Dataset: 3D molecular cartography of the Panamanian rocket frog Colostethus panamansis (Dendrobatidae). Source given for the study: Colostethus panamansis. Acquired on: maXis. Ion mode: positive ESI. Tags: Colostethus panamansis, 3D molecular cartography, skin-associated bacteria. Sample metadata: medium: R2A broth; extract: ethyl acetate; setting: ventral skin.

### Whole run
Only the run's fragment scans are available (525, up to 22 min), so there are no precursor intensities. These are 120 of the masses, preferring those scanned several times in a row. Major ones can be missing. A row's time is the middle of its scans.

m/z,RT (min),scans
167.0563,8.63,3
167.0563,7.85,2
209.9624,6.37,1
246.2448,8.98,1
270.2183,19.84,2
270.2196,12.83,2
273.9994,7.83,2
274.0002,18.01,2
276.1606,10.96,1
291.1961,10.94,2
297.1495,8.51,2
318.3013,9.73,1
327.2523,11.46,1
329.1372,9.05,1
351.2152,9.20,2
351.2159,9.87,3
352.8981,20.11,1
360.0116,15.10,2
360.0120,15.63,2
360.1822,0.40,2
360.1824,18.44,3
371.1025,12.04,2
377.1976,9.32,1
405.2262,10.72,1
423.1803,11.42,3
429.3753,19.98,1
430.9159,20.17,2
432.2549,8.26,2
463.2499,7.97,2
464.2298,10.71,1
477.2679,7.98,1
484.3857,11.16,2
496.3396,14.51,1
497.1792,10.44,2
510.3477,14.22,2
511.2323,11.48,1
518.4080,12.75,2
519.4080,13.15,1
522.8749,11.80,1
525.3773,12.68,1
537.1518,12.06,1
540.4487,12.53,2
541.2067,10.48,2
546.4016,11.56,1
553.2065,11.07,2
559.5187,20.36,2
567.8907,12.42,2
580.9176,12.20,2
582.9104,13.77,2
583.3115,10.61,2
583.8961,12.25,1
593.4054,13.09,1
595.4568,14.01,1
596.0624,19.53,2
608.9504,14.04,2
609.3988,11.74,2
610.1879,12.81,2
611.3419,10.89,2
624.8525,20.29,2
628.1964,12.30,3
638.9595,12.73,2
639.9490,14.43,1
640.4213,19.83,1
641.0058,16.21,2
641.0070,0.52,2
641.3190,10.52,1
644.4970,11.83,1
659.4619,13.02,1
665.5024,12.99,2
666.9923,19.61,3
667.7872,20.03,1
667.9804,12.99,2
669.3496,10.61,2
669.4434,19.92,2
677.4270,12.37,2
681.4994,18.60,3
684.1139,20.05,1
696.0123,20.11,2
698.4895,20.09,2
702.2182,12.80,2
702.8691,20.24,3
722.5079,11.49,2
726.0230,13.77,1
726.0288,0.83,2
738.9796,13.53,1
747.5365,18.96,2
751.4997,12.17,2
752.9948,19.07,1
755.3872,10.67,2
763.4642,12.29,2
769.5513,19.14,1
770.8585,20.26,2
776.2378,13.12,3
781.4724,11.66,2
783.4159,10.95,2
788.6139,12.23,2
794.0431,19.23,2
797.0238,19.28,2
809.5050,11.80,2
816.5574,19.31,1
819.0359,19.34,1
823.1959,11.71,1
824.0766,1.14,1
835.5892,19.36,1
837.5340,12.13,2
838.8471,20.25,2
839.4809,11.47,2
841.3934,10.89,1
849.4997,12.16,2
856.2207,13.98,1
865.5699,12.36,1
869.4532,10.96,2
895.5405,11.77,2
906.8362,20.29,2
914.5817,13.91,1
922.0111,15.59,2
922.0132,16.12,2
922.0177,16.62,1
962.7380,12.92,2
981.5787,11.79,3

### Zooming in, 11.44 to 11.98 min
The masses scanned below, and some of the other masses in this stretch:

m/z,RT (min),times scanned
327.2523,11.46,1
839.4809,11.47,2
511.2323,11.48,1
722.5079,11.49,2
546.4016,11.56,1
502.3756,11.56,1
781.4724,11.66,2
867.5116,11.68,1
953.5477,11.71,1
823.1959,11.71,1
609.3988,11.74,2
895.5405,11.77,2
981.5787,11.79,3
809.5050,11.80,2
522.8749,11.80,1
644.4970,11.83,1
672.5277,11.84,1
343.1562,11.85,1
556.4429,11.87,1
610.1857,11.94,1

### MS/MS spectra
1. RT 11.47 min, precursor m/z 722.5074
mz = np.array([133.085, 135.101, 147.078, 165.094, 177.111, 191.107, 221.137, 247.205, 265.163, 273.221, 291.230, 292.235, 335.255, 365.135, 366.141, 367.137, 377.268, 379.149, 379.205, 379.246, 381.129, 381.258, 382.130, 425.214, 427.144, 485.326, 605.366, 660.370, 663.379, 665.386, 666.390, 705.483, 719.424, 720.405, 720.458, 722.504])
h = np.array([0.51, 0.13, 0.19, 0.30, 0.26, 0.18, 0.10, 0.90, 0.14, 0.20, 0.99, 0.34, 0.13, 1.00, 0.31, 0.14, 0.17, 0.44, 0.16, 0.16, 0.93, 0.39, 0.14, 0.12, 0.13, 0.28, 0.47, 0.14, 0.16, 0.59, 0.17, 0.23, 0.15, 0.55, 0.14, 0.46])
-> Best ion formula, uncertain: C37H72NO12+. A better scan would help confirm this.

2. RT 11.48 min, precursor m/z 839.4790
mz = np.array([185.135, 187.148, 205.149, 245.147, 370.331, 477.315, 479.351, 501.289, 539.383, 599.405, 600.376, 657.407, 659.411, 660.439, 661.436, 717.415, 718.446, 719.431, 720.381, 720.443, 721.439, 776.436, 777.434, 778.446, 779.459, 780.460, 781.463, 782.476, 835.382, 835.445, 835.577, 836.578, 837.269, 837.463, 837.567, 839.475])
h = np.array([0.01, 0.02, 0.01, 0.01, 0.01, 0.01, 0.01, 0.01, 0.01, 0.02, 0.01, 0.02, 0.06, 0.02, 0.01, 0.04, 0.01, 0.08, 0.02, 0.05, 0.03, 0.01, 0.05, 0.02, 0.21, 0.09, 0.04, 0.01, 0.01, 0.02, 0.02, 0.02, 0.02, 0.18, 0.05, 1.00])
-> Mass differences fit C2H4O2 to 779.459, C6H12O6 to 659.411.

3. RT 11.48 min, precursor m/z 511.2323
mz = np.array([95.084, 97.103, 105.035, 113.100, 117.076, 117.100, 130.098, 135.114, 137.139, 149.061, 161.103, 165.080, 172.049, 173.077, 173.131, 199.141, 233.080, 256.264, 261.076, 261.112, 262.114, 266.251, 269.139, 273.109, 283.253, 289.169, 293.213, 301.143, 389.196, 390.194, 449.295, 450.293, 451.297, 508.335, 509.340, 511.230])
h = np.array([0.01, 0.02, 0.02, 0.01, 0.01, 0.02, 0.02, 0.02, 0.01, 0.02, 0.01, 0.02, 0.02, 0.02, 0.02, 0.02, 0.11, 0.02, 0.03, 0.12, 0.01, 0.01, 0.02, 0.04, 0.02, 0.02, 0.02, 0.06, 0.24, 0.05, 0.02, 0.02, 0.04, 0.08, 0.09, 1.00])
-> Best ion formula, uncertain: C27H36NaO8+.
Peak assignments:
97.103 C7H13+
105.035 C7H5O+
149.061 C9H9O2+
173.077 C6H14NaO4+
273.109 C14H18NaO4+
293.213 C18H29O3+
511.230 C27H36NaO8+ precursor

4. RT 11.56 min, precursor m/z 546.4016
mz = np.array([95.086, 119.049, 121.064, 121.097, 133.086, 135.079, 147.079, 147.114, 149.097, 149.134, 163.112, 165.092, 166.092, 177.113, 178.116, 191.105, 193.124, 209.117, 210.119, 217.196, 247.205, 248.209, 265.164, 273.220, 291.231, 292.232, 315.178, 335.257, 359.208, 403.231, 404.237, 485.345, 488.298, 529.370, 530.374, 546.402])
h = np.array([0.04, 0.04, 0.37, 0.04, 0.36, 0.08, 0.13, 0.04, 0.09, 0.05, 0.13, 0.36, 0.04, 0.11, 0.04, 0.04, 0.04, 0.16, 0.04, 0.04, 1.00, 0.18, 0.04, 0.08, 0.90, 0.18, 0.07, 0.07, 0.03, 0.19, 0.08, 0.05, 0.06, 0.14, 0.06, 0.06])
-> Tentatively CCCCCCCCCc1ccc(OCCOCCOCCOCCOCCOCCOCCO)cc1 or a related isomer (C29H52O8, [M+NH4]+).
Structure candidates for C29H52O8 [M+NH4]+, most likely first:
CCCCCCCCCc1ccc(OCCOCCOCCOCCOCCOCCOCCO)cc1: 0.21
CCCCCCC(C)(C)c1ccc(OCCOCCOCCOCCOCCOCCOCCO)cc1: 0.17
not listed: 0.62
Peak assignments:
119.049 C8H7O+
121.064 C8H9O+
135.079 C9H11O+
147.079 C10H11O+
149.097 C10H13O+
149.134 C11H17+
163.112 C11H15O+
165.092 C10H13O2+
191.105 C12H15O2+
209.117 C12H17O3+
247.205 C17H27O+
273.220 C19H29O+
291.231 C19H31O2+
315.178 C16H27O6+
403.231 C20H35O8+
485.345 C27H49O7+ (loss of C2H7NO)
529.370 C29H53O8+ (loss of NH3)
546.402 C29H56NO8+ precursor

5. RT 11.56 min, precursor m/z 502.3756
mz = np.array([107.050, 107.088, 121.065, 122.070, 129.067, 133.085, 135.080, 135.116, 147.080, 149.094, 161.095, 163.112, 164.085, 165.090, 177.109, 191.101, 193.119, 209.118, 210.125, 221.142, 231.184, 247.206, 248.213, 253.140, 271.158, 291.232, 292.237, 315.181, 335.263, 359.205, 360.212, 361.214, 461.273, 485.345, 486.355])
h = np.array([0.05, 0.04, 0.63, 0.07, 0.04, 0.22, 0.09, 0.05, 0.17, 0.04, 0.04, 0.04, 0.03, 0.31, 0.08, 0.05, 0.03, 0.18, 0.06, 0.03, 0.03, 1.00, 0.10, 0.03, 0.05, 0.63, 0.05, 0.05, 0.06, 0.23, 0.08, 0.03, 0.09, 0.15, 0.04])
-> Tentatively CCCCCCCCCc1ccc(OCCOCCOCCOCCOCCOCCO)cc1 or a related isomer (C27H48O7, [M+NH4]+). Likely class: Benzene and substituted derivatives.
Structure candidates for C27H48O7 [M+NH4]+, most likely first:
CCCCCCCCCc1ccc(OCCOCCOCCOCCOCCOCCO)cc1: 0.37
CCCCCCC(C)(C)c1ccc(OCCOCCOCCOCCOCCOCCO)cc1: 0.29
CCC(C)CCC(CC)c1ccc(OCCOCCOCCOCCOCCOCCO)cc1: 0.04
not listed: 0.30
Peak assignments:
107.050 C7H7O+
121.065 C8H9O+
135.080 C9H11O+
135.116 C10H15+
147.080 C10H11O+
165.090 C10H13O2+
209.118 C12H17O3+
247.206 C17H27O+
315.181 C16H27O6+
359.205 C18H31O7+
485.345 C27H49O7+ (loss of NH3)

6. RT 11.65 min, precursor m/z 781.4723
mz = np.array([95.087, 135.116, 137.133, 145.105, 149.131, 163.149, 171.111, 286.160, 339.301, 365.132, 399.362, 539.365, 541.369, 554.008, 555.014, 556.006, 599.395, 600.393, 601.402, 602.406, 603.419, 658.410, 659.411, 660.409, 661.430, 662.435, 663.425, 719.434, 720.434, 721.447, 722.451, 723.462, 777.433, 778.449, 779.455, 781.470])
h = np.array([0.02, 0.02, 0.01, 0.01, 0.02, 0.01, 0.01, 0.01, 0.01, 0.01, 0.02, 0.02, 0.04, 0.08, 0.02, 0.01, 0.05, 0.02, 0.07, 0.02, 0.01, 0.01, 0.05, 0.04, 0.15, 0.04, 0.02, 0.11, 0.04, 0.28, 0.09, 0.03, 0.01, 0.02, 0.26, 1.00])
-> Mass differences fit C2H4O2 to 721.447, C6H12O6 to 601.402. Low-mass fragments fit 163.149 C12H19+, 95.087 C7H11+.

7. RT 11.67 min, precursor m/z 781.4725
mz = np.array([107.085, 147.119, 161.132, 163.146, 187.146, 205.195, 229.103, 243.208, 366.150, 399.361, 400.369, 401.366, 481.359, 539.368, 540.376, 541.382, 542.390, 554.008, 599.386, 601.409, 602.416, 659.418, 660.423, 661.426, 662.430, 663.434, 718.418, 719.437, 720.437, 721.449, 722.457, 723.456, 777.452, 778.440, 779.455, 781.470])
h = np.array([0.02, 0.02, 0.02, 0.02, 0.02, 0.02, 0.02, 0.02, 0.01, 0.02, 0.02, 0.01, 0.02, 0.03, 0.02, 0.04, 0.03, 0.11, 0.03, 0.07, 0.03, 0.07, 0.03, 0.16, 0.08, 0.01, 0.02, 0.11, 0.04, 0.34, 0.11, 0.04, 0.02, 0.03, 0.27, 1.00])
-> Mass differences fit C2H4O2 to 721.449, C6H12O6 to 601.409.

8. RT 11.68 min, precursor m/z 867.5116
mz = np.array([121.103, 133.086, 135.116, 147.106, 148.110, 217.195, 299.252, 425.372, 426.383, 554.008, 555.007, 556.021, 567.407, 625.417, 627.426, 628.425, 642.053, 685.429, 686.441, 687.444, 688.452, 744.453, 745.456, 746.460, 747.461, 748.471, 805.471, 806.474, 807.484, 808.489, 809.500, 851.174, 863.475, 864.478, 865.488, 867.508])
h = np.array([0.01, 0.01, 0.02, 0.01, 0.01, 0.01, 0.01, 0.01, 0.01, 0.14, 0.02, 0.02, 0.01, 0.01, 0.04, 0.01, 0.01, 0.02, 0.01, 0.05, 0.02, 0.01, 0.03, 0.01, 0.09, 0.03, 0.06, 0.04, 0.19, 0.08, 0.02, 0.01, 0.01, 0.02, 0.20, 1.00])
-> Mass differences fit C2H4O2 to 807.484, C6H12O6 to 687.444. Low-mass fragments fit 121.103 C9H13+.

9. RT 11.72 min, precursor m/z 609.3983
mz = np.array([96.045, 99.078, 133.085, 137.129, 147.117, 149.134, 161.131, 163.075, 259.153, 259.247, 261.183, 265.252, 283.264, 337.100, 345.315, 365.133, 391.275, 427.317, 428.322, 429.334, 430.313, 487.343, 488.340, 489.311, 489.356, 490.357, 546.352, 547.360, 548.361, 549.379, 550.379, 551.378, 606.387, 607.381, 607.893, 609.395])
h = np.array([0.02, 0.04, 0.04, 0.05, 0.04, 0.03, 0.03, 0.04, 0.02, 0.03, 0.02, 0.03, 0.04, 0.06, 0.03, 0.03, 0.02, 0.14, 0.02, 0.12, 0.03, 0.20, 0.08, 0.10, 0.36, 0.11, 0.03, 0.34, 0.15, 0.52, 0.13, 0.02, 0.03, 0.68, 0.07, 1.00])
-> Best ion formula, uncertain: C32H58NaO9+.
Peak assignments:
147.117 C11H15+
149.134 C11H17+
163.075 C10H11O2+
283.264 C18H35O2+
427.317 C26H44NaO3+
429.334 C26H46NaO3+
489.311 C25H45O9+
609.395 C32H58NaO9+ precursor

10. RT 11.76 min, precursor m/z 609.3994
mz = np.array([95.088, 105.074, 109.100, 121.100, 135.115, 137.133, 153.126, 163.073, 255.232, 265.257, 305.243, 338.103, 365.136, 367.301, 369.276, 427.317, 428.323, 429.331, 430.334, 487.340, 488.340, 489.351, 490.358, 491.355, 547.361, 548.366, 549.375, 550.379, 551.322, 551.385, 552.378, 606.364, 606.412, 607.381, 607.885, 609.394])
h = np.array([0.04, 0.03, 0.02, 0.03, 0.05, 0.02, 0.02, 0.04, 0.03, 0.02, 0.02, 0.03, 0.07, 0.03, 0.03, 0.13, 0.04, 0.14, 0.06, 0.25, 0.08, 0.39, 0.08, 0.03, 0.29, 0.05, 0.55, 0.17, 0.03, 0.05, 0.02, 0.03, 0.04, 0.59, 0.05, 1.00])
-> Best ion formula, uncertain: C32H58NaO9+.
Peak assignments:
163.073 C8H12NaO2+
255.232 C16H31O2+
305.243 C18H34NaO2+
367.301 C24H40NaO+
369.276 C23H38NaO2+
427.317 C26H44NaO3+
429.331 C26H46NaO3+
489.351 C28H50NaO5+
549.375 C30H54NaO7+ (loss of C2H4O2)
551.322 C28H48NaO9+ (loss of C4H10)
609.394 C32H58NaO9+ precursor

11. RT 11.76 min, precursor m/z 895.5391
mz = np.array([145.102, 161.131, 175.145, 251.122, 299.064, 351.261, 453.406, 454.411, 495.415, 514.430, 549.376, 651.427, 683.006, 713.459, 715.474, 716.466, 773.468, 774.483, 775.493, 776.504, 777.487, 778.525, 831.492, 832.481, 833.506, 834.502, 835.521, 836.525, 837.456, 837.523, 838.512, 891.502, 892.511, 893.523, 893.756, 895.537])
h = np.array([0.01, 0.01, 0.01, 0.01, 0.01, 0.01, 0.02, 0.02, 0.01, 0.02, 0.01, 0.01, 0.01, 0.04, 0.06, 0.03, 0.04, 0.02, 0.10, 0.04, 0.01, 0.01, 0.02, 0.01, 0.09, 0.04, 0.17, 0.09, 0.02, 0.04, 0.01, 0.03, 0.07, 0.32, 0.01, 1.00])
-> Mass differences fit C2H4O2 to 835.521, C6H12O6 to 715.474.

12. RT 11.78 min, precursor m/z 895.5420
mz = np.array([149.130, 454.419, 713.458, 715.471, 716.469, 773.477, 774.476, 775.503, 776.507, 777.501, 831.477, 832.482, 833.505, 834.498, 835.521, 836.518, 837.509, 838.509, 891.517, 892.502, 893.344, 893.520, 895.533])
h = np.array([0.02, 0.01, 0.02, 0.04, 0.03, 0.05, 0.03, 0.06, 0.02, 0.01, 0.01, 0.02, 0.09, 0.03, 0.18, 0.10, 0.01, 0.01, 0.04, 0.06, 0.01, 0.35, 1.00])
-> Mass differences fit C2H4O2 to 835.521, C6H12O6 to 715.471.

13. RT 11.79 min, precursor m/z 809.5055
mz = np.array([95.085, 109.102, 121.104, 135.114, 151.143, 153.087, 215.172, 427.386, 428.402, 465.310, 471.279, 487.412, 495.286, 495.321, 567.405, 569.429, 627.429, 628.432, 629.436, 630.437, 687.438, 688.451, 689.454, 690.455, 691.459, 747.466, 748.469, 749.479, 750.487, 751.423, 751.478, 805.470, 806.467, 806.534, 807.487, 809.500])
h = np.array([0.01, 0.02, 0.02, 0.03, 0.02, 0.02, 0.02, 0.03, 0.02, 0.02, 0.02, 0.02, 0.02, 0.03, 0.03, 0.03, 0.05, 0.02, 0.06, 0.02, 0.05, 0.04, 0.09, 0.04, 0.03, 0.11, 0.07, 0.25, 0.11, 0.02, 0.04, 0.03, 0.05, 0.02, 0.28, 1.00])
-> Mass differences fit C2H4O2 to 749.479, C6H12O6 to 629.436. Low-mass fragments fit 109.102 C8H13+.

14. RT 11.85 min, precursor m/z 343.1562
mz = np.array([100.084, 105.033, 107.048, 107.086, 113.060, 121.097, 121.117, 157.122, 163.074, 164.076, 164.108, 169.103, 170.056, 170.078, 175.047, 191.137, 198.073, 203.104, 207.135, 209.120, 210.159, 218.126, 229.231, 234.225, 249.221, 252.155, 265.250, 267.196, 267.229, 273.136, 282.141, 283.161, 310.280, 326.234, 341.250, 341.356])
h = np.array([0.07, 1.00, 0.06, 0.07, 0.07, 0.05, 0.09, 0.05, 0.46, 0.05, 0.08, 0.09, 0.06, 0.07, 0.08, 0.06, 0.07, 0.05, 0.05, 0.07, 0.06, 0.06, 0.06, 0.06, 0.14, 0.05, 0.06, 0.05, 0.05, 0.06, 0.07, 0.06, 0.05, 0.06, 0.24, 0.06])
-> [M+H]+ of C20H22O5; probably Di(propylene glycol) dibenzoate, CC(COCC(C)OC(=O)c1ccccc1)OC(=O)c1ccccc1 or a near isomer. Likely class: Benzene and substituted derivatives.
Structure candidates for C20H22O5 [M+H]+, most likely first:
Di(propylene glycol) dibenzoate, CC(COCC(C)OC(=O)c1ccccc1)OC(=O)c1ccccc1: 0.46
3-(2-benzoyloxypropoxy)propyl benzoate, CC(COCCCOC(=O)c1ccccc1)OC(=O)c1ccccc1: 0.08
2-(2-benzoyloxypropoxy)propyl benzoate, CC(COC(=O)c1ccccc1)OCC(C)OC(=O)c1ccccc1: 0.06
not listed: 0.40
Peak assignments:
105.033 C7H5O+
107.048 C7H7O+
107.086 C8H11+
113.060 C6H9O2+
157.122 C9H17O2+
163.074 C10H11O2+
169.103 C13H13+

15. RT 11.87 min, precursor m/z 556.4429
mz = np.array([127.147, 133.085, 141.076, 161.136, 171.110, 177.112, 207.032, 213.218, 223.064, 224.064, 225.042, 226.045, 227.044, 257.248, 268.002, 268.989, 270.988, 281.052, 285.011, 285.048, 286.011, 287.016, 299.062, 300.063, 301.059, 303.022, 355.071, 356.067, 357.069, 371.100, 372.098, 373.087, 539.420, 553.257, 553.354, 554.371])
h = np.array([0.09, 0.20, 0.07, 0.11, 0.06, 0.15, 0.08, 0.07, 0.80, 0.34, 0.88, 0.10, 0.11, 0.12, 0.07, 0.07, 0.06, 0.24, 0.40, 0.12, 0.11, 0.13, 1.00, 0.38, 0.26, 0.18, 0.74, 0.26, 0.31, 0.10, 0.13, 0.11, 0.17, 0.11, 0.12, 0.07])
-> Mass differences fit NH3 to 539.420. Low-mass fragments fit 127.147 C9H19+.

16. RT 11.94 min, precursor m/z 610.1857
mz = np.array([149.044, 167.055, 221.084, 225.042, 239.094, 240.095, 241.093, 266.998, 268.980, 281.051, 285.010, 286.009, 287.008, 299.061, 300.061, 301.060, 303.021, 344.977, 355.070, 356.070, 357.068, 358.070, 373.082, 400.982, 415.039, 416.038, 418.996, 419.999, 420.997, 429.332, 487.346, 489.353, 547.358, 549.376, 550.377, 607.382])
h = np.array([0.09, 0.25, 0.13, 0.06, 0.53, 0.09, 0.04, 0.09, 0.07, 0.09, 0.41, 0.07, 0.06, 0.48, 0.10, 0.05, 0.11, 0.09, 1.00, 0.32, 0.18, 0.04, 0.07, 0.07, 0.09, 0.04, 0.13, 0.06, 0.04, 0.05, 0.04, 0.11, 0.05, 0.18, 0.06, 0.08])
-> Reads as siloxane background ion. A better scan would help confirm this.

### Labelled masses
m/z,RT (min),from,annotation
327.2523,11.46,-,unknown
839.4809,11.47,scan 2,unknown
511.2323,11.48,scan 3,tentatively C27H36NaO8+
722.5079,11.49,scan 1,tentatively C37H72NO12+
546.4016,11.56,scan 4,"tentatively CCCCCCCCCc1ccc(OCCOCCOCCOCCOCCOCCOCCO)cc1 or an isomer, C29H52O8 [M+NH4]+, usually a lab contaminant"
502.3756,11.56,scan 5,"tentatively CCCCCCCCCc1ccc(OCCOCCOCCOCCOCCOCCO)cc1 or an isomer, C27H48O7 [M+NH4]+, usually a lab contaminant"
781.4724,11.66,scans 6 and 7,unknown
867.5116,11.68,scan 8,unknown
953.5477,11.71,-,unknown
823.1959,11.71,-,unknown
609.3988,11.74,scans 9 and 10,tentatively C32H58NaO9+
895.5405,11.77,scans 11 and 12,unknown
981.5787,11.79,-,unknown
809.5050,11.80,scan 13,unknown
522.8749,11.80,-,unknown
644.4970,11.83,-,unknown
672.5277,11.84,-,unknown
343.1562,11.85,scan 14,"likely Di(propylene glycol) dibenzoate or an isomer, C20H22O5 [M+H]+, usually a lab contaminant"
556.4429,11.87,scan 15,unknown
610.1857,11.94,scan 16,probably a siloxane background ion